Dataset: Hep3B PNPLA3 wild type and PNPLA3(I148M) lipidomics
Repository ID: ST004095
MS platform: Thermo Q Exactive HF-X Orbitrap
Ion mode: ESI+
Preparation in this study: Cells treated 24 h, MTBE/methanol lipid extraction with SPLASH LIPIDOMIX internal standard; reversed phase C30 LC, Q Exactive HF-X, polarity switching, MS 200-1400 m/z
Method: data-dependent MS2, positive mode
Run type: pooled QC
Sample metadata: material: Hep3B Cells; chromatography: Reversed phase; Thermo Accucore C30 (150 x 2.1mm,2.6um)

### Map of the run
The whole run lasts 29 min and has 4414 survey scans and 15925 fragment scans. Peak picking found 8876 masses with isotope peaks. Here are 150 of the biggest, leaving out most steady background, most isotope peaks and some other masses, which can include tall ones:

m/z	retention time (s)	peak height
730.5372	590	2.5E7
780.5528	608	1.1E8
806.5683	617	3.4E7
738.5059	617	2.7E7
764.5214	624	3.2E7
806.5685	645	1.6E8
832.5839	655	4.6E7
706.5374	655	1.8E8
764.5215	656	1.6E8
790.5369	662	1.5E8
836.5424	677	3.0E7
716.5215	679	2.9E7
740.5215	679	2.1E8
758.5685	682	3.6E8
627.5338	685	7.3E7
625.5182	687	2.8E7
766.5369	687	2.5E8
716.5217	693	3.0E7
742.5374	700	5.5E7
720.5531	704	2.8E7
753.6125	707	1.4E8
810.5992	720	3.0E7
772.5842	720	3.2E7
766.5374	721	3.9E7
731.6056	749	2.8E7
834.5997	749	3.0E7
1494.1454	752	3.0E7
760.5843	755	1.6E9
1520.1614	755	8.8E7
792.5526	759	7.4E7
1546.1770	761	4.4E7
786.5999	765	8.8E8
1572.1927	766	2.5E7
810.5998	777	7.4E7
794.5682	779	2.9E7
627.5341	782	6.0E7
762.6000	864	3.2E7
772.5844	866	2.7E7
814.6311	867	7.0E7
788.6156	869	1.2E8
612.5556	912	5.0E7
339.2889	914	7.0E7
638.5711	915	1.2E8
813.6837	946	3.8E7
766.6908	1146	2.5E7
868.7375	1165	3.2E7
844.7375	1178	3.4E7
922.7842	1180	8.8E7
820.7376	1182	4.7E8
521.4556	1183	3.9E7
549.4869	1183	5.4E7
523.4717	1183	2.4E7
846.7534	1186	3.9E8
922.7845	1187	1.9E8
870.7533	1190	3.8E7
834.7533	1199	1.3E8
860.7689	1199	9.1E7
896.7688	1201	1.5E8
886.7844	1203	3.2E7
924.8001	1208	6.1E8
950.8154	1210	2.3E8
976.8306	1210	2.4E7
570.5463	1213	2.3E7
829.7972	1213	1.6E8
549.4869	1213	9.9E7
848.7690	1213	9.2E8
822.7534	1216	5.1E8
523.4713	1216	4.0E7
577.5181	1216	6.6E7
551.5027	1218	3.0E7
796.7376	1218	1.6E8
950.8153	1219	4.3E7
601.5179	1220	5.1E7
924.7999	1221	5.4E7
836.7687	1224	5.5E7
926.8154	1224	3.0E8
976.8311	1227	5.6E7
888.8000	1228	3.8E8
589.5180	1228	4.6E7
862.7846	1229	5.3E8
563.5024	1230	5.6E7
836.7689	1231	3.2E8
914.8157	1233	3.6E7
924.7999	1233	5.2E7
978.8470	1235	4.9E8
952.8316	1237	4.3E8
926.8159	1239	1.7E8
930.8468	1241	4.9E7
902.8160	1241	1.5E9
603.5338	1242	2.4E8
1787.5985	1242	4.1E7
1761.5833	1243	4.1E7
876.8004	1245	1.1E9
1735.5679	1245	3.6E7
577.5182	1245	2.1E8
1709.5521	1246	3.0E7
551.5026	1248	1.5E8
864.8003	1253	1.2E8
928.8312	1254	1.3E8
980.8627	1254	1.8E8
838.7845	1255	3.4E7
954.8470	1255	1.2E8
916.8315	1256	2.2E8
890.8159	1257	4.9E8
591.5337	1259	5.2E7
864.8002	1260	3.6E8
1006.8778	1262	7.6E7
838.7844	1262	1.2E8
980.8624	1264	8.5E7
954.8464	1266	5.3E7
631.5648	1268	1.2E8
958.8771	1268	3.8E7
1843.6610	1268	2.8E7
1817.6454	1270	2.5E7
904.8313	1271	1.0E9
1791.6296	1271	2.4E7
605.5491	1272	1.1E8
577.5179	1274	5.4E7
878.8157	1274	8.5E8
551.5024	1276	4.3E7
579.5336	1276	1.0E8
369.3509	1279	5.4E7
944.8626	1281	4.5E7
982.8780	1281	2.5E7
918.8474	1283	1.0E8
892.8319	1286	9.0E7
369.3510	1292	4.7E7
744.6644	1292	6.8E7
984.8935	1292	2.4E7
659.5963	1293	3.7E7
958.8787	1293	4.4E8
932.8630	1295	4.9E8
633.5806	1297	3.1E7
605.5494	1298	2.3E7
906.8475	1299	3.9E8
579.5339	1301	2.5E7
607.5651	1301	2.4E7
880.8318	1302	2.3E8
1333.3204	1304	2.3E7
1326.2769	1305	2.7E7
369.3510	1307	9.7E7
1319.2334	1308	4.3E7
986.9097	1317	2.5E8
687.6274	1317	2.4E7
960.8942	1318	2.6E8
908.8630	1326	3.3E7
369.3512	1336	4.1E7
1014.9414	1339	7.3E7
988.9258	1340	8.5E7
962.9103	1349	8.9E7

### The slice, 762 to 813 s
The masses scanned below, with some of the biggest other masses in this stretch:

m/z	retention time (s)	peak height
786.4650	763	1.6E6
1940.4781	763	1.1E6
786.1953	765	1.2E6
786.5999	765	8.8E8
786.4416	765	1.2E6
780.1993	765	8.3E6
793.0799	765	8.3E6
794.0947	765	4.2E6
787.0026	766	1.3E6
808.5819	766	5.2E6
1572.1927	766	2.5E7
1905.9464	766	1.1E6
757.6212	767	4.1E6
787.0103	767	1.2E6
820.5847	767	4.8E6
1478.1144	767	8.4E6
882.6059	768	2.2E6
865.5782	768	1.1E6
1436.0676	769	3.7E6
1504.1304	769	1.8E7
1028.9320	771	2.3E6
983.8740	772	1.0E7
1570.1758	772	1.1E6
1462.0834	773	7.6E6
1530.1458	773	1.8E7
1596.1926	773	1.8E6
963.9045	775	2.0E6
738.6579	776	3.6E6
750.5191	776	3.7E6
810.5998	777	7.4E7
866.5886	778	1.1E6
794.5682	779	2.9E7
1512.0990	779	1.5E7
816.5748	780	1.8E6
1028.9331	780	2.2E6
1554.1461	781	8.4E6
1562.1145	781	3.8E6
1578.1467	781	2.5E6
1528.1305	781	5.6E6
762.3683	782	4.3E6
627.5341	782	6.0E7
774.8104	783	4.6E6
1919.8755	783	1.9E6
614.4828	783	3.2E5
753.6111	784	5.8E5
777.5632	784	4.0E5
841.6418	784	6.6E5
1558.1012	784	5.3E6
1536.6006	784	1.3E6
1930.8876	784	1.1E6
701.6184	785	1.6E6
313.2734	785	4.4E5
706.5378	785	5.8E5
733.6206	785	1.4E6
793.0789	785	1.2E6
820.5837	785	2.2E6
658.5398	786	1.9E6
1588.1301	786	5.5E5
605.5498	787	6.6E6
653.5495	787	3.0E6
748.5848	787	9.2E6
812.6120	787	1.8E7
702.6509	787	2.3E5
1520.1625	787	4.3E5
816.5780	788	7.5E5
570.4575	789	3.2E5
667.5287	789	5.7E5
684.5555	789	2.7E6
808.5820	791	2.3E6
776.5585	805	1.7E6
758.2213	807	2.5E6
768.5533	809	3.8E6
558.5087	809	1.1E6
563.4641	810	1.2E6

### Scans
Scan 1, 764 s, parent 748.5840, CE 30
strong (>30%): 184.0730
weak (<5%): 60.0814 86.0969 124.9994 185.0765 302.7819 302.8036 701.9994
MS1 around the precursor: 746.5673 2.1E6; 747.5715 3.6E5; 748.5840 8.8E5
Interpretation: [M+H]+ of PC 33:0, C41H82NO8P (rule-based lipid annotation).
Peak formulas, by exact mass:
- 86.0969 = C5H12N+
- 184.0730 = C5H15NO4P+

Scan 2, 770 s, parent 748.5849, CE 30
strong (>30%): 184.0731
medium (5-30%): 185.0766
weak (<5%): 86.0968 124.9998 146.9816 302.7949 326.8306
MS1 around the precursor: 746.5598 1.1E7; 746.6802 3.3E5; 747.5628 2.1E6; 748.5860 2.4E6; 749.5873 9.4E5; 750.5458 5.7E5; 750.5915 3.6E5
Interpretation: C41H83NO8P+; most likely C41H82NO8P as [M+H]+. No structure assigned.
Peak formulas, by exact mass:
- 184.0731 = C5H15NO4P+

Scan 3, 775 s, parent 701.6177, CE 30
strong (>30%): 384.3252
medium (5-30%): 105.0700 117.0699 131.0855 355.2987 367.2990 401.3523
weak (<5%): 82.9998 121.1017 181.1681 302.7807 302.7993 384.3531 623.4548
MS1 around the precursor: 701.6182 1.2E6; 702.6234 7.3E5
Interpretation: Tentative composition C44H81N2O4+.
Peak formulas, by exact mass:
- 105.0700 = C8H9+
- 117.0699 = C9H9+
- 131.0855 = C10H11+
Structure candidates for C44H80N2O4 [M+H]+, most likely first:
- 0.50 CCCCCCC(O)CCCCCCCCCCC(=O)NCc1cccc(CNC(=O)CCCCCCCCCCC(O)CCCCCC)c1
- 0.50 something else

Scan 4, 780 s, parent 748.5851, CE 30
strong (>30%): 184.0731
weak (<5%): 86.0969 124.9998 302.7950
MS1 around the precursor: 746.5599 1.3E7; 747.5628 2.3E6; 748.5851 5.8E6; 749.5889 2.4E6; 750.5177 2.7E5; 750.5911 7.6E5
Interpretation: C41H83NO8P+; most likely C41H82NO8P as [M+H]+. No structure assigned. Likely class: Glycerophospholipids.
Peak formulas, by exact mass:
- 86.0969 = C5H12N+
- 184.0731 = C5H15NO4P+

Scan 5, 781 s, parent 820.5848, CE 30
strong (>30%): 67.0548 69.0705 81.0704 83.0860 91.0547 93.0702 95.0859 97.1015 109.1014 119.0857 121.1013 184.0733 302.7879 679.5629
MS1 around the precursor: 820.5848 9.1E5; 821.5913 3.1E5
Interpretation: Tentative composition C47H83NO8P+. Likely class: Glycerophospholipids.
Peak formulas, by exact mass:
- 67.0548 = C5H7+
- 69.0705 = C5H9+
- 81.0704 = C6H9+
- 83.0860 = C6H11+
- 91.0547 = C7H7+
- 93.0702 = C7H9+
- 95.0859 = C7H11+
- 97.1015 = C7H13+
- 109.1014 = C8H13+
- 119.0857 = C9H11+
- 121.1013 = C9H13+
- 184.0733 = C5H15NO4P+

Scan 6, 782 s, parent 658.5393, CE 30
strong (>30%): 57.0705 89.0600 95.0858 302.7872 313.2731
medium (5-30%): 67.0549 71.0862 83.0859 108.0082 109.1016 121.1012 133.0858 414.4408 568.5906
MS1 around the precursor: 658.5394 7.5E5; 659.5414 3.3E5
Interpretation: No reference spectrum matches. No confident formula.

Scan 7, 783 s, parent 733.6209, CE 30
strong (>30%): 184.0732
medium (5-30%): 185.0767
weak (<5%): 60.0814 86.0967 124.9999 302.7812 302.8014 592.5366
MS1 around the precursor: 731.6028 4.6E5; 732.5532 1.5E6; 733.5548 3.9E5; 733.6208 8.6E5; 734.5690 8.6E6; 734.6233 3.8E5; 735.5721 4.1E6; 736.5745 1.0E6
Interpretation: Fragments are those of a sphingomyelin. Mass fits SM 36:0;O2, C41H85N2O6P, as [M+H]+.
Peak formulas, by exact mass:
- 184.0732 = C5H15NO4P+

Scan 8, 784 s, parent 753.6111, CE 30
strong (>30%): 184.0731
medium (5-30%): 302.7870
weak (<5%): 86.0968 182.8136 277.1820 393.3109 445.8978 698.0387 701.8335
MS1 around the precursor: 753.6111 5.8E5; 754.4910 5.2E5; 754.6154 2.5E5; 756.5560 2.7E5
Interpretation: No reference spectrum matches. Ranked ion formulas (unconfirmed): C40H86N2O8P+ 0.30.

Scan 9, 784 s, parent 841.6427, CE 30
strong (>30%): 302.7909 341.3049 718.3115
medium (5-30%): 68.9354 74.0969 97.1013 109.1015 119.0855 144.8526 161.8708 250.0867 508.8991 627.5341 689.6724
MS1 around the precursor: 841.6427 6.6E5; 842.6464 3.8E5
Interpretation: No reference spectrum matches. No confident formula.

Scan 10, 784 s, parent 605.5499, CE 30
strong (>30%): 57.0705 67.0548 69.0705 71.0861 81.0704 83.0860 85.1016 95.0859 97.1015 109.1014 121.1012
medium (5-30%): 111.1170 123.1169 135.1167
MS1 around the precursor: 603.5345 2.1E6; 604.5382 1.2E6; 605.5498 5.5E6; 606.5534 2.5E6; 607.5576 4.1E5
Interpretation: C39H73O4+; most likely C39H74O5 as [M+H-H2O]+. No structure assigned.
Peak formulas, by exact mass:
- 57.0705 = C4H9+
- 67.0548 = C5H7+
- 69.0705 = C5H9+
- 71.0861 = C5H11+
- 81.0704 = C6H9+
- 83.0860 = C6H11+
- 85.1016 = C6H13+
- 95.0859 = C7H11+
- 97.1015 = C7H13+
- 109.1014 = C8H13+
- 111.1170 = C8H15+
- 121.1012 = C9H13+
- 123.1169 = C9H15+
- 135.1167 = C10H15+

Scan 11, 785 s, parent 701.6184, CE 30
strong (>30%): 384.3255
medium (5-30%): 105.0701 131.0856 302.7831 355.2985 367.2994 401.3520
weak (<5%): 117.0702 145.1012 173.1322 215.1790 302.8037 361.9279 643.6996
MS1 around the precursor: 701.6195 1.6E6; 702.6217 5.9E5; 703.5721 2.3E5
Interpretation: Tentative composition C44H81N2O4+.

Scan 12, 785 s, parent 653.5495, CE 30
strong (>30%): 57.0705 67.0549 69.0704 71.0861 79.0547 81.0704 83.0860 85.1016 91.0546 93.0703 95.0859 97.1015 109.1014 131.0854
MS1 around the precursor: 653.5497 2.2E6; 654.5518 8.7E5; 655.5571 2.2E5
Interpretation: The ion is C43H73O4+.
Peak formulas, by exact mass:
- 57.0705 = C4H9+
- 67.0549 = C5H7+
- 69.0704 = C5H9+
- 71.0861 = C5H11+
- 79.0547 = C6H7+
- 81.0704 = C6H9+
- 83.0860 = C6H11+
- 85.1016 = C6H13+
- 91.0546 = C7H7+
- 93.0703 = C7H9+
- 95.0859 = C7H11+
- 97.1015 = C7H13+
- 109.1014 = C8H13+
- 131.0854 = C10H11+

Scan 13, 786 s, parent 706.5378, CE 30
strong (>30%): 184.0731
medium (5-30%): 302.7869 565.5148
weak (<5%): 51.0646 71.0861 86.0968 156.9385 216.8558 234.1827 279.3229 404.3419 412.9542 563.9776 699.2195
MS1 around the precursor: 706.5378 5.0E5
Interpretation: Tentative composition C38H77NO8P+.
Peak formulas, by exact mass:
- 184.0731 = C5H15NO4P+

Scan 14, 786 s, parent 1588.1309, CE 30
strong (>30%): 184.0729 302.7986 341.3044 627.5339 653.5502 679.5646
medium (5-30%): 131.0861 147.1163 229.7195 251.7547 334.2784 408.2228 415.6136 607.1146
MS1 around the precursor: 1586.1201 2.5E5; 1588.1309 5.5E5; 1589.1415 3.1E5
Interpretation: The ion is C90H161N2O16P2+. This ion alone may not settle the call. Much of the strong signal is not assigned to this ion.

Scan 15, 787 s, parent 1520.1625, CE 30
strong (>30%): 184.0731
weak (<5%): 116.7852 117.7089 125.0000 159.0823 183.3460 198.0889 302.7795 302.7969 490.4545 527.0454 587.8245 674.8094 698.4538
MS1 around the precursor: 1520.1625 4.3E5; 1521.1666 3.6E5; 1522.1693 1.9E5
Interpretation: Probably PC 34:1, C42H82NO8P, as [2M+H]+. This ion alone may not settle the call.
Peak formulas, by exact mass:
- 184.0731 = C5H15NO4P+

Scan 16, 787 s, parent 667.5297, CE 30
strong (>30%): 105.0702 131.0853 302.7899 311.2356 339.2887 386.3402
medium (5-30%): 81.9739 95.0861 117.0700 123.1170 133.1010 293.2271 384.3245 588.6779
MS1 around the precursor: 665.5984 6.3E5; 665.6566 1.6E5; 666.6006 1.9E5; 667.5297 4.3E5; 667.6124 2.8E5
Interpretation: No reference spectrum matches. No confident formula.

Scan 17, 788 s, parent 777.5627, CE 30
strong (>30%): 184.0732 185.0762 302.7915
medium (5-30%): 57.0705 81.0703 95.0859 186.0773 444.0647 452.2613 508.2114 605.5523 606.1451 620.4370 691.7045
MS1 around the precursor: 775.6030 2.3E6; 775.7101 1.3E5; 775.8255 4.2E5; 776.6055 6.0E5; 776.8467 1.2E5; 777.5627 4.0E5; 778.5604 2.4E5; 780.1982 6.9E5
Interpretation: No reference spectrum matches. No confident formula.

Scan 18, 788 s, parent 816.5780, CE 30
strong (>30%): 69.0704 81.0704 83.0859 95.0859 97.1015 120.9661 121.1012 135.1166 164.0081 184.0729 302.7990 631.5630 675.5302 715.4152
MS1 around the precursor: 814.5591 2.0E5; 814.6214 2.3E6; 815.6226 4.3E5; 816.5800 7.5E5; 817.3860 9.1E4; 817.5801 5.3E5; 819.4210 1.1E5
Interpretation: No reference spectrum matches. No confident formula.

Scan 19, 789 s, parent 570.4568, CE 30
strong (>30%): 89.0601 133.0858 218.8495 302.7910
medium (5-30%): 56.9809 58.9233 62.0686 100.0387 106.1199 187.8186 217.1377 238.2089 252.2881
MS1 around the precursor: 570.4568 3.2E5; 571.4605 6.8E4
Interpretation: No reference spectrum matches. No confident formula.

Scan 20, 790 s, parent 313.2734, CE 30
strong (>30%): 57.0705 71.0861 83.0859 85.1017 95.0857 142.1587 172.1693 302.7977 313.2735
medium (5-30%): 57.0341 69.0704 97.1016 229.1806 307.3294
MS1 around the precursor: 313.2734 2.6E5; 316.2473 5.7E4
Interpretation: C19H37O3+; most likely C19H36O3 as [M+H]+. No structure assigned.
Peak formulas, by exact mass:
- 57.0341 = C3H5O+
- 57.0705 = C4H9+
- 69.0704 = C5H9+
- 71.0861 = C5H11+
- 83.0859 = C6H11+
- 85.1017 = C6H13+
- 95.0857 = C7H11+
- 97.1016 = C7H13+
- 229.1806 = C13H25O3+
- 313.2735 = C19H37O3+ precursor

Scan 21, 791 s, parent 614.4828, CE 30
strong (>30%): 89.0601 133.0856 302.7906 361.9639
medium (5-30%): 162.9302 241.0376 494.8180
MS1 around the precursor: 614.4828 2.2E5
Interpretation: Tentative composition C31H68NO10+.

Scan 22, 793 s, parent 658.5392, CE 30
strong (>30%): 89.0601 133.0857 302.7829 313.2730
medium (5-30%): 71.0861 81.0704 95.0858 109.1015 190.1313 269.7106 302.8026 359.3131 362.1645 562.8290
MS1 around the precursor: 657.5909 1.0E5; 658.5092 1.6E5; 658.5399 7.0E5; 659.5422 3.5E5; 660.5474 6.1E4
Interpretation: Tentative composition C41H72NO5+.

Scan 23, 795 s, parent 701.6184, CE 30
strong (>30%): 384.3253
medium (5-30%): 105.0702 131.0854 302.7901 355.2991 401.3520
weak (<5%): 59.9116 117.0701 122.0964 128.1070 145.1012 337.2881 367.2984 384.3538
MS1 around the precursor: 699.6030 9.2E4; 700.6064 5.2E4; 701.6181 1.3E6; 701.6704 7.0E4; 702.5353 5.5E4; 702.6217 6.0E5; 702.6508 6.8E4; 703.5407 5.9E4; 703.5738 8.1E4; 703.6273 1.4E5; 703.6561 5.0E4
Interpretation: Tentative composition C44H81N2O4+.
Peak formulas, by exact mass:
- 105.0702 = C8H9+
- 117.0701 = C9H9+
- 131.0854 = C10H11+
Structure candidates for C44H80N2O4 [M+H]+, most likely first:
- 0.50 CCCCCCC(O)CCCCCCCCCCC(=O)NCc1cccc(CNC(=O)CCCCCCCCCCC(O)CCCCCC)c1
- 0.50 something else

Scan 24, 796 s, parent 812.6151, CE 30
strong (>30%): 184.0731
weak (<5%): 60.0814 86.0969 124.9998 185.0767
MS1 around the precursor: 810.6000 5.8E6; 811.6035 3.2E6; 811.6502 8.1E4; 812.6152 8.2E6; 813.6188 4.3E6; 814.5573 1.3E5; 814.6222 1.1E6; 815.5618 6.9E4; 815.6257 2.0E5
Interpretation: Fragments are those of a phosphatidylcholine. Mass fits PC 38:3, C46H86NO8P, as [M+H]+.
Peak formulas, by exact mass:
- 86.0969 = C5H12N+
- 184.0731 = C5H15NO4P+

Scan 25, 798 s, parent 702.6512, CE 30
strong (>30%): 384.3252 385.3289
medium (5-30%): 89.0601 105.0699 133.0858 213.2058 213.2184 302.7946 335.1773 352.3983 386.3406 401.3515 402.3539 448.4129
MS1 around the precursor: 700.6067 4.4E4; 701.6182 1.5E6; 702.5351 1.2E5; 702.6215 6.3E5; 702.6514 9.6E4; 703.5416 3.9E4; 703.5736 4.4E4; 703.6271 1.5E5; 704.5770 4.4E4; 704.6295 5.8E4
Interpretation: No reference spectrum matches. No confident formula. The spectrum may be mixed.

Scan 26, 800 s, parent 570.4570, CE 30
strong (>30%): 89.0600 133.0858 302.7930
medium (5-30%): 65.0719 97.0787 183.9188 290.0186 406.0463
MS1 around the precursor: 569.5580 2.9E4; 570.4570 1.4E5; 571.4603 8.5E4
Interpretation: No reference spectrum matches. No confident formula.

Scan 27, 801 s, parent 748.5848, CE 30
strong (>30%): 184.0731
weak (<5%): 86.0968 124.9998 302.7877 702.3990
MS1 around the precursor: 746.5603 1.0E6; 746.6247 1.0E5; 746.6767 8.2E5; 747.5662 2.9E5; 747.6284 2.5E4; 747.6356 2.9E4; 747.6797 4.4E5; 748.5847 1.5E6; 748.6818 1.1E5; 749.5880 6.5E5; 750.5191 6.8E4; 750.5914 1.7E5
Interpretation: PC 33:0, C41H82NO8P, [M+H]+; phosphatidylcholine by its class-specific fragments.
Peak formulas, by exact mass:
- 184.0731 = C5H15NO4P+

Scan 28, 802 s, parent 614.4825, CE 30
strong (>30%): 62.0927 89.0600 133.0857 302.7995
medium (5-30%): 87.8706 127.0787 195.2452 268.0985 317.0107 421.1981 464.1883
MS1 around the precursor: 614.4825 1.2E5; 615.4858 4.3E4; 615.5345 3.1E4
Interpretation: Tentative composition C31H68NO10+.

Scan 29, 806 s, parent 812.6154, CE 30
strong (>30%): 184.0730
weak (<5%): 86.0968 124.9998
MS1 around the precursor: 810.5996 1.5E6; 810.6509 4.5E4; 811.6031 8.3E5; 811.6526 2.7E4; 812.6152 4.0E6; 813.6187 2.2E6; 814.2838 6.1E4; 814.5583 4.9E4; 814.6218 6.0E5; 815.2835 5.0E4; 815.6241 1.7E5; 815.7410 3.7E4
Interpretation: [M+H]+ of PC 38:3, C46H86NO8P.
Peak formulas, by exact mass:
- 86.0968 = C5H12N+
- 184.0730 = C5H15NO4P+

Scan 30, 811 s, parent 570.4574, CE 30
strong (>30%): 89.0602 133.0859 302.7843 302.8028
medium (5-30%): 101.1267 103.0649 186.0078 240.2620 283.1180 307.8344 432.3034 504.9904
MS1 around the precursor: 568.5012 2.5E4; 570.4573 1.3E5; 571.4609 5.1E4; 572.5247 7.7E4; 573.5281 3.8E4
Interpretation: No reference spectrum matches. No confident formula.

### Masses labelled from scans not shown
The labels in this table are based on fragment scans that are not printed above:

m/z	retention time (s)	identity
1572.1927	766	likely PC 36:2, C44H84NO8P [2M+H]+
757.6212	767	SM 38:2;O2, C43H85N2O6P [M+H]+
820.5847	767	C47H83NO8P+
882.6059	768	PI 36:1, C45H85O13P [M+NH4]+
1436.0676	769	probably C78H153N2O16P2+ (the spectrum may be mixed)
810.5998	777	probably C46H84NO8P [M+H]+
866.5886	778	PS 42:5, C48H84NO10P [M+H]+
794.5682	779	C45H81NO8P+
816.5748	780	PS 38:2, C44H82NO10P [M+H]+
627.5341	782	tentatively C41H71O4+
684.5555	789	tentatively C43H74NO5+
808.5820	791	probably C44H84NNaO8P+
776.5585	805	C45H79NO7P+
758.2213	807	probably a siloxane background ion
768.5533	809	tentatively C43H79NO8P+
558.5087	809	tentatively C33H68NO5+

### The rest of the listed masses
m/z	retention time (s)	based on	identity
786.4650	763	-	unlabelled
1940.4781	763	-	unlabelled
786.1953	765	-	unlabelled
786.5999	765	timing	probably [M+H]+ of the molecule that gives 1572.1927 (likely PC 36:2)
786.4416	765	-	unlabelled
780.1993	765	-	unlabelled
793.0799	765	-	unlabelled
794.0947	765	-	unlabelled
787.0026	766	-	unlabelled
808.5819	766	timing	probably [M+Na]+ of the molecule that gives 1572.1927 (likely PC 36:2)
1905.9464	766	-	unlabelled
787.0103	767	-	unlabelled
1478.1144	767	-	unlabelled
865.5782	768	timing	probably [M+H]+ of the molecule that gives 882.6059 (PI 36:1)
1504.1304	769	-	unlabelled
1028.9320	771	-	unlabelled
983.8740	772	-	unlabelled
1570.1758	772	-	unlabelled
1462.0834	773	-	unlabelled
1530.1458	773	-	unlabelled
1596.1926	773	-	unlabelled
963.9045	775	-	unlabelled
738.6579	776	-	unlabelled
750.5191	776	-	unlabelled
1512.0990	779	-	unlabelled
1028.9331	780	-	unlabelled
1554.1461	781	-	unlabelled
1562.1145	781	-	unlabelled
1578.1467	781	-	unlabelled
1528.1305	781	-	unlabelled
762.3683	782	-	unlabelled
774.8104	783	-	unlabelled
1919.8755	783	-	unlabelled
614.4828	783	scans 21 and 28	tentatively C31H68NO10+
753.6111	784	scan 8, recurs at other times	unlabelled (perhaps background, or a peak's tail)
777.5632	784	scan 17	unlabelled
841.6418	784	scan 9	unlabelled
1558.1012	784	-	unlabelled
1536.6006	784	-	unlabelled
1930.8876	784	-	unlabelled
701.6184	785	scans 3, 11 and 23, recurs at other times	tentatively C44H81N2O4+ (perhaps background, or a peak's tail)
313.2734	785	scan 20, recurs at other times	probably C19H36O3 [M+H]+ (perhaps background, or a peak's tail)
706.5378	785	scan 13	tentatively C38H77NO8P+
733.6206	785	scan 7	SM 36:0;O2, C41H85N2O6P [M+H]+
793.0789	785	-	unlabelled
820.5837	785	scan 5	tentatively C47H83NO8P+
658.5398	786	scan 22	tentatively C41H72NO5+
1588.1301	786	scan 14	probably C90H161N2O16P2+ (the spectrum may be mixed)
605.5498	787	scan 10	probably C39H74O5 [M+H-H2O]+
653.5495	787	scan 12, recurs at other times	C43H73O4+ (perhaps background, or a peak's tail)
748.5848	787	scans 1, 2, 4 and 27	PC 33:0, C41H82NO8P [M+H]+
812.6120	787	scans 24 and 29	PC 38:3, C46H86NO8P [M+H]+
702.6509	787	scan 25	unlabelled
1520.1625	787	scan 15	likely PC 34:1, C42H82NO8P [2M+H]+
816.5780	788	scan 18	unlabelled
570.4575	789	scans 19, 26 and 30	unlabelled
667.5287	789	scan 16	unlabelled
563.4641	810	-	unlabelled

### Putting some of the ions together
- At 766 s, 3 masses probably come from one molecule, likely PC 36:2 (C44H84NO8P): 1572.1927 [2M+H]+, 786.5999 [M+H]+ and 808.5819 [M+Na]+.
- At 768 s, 2 masses probably come from one molecule, PI 36:1 (C45H85O13P): 882.6059 [M+NH4]+ and 865.5782 [M+H]+.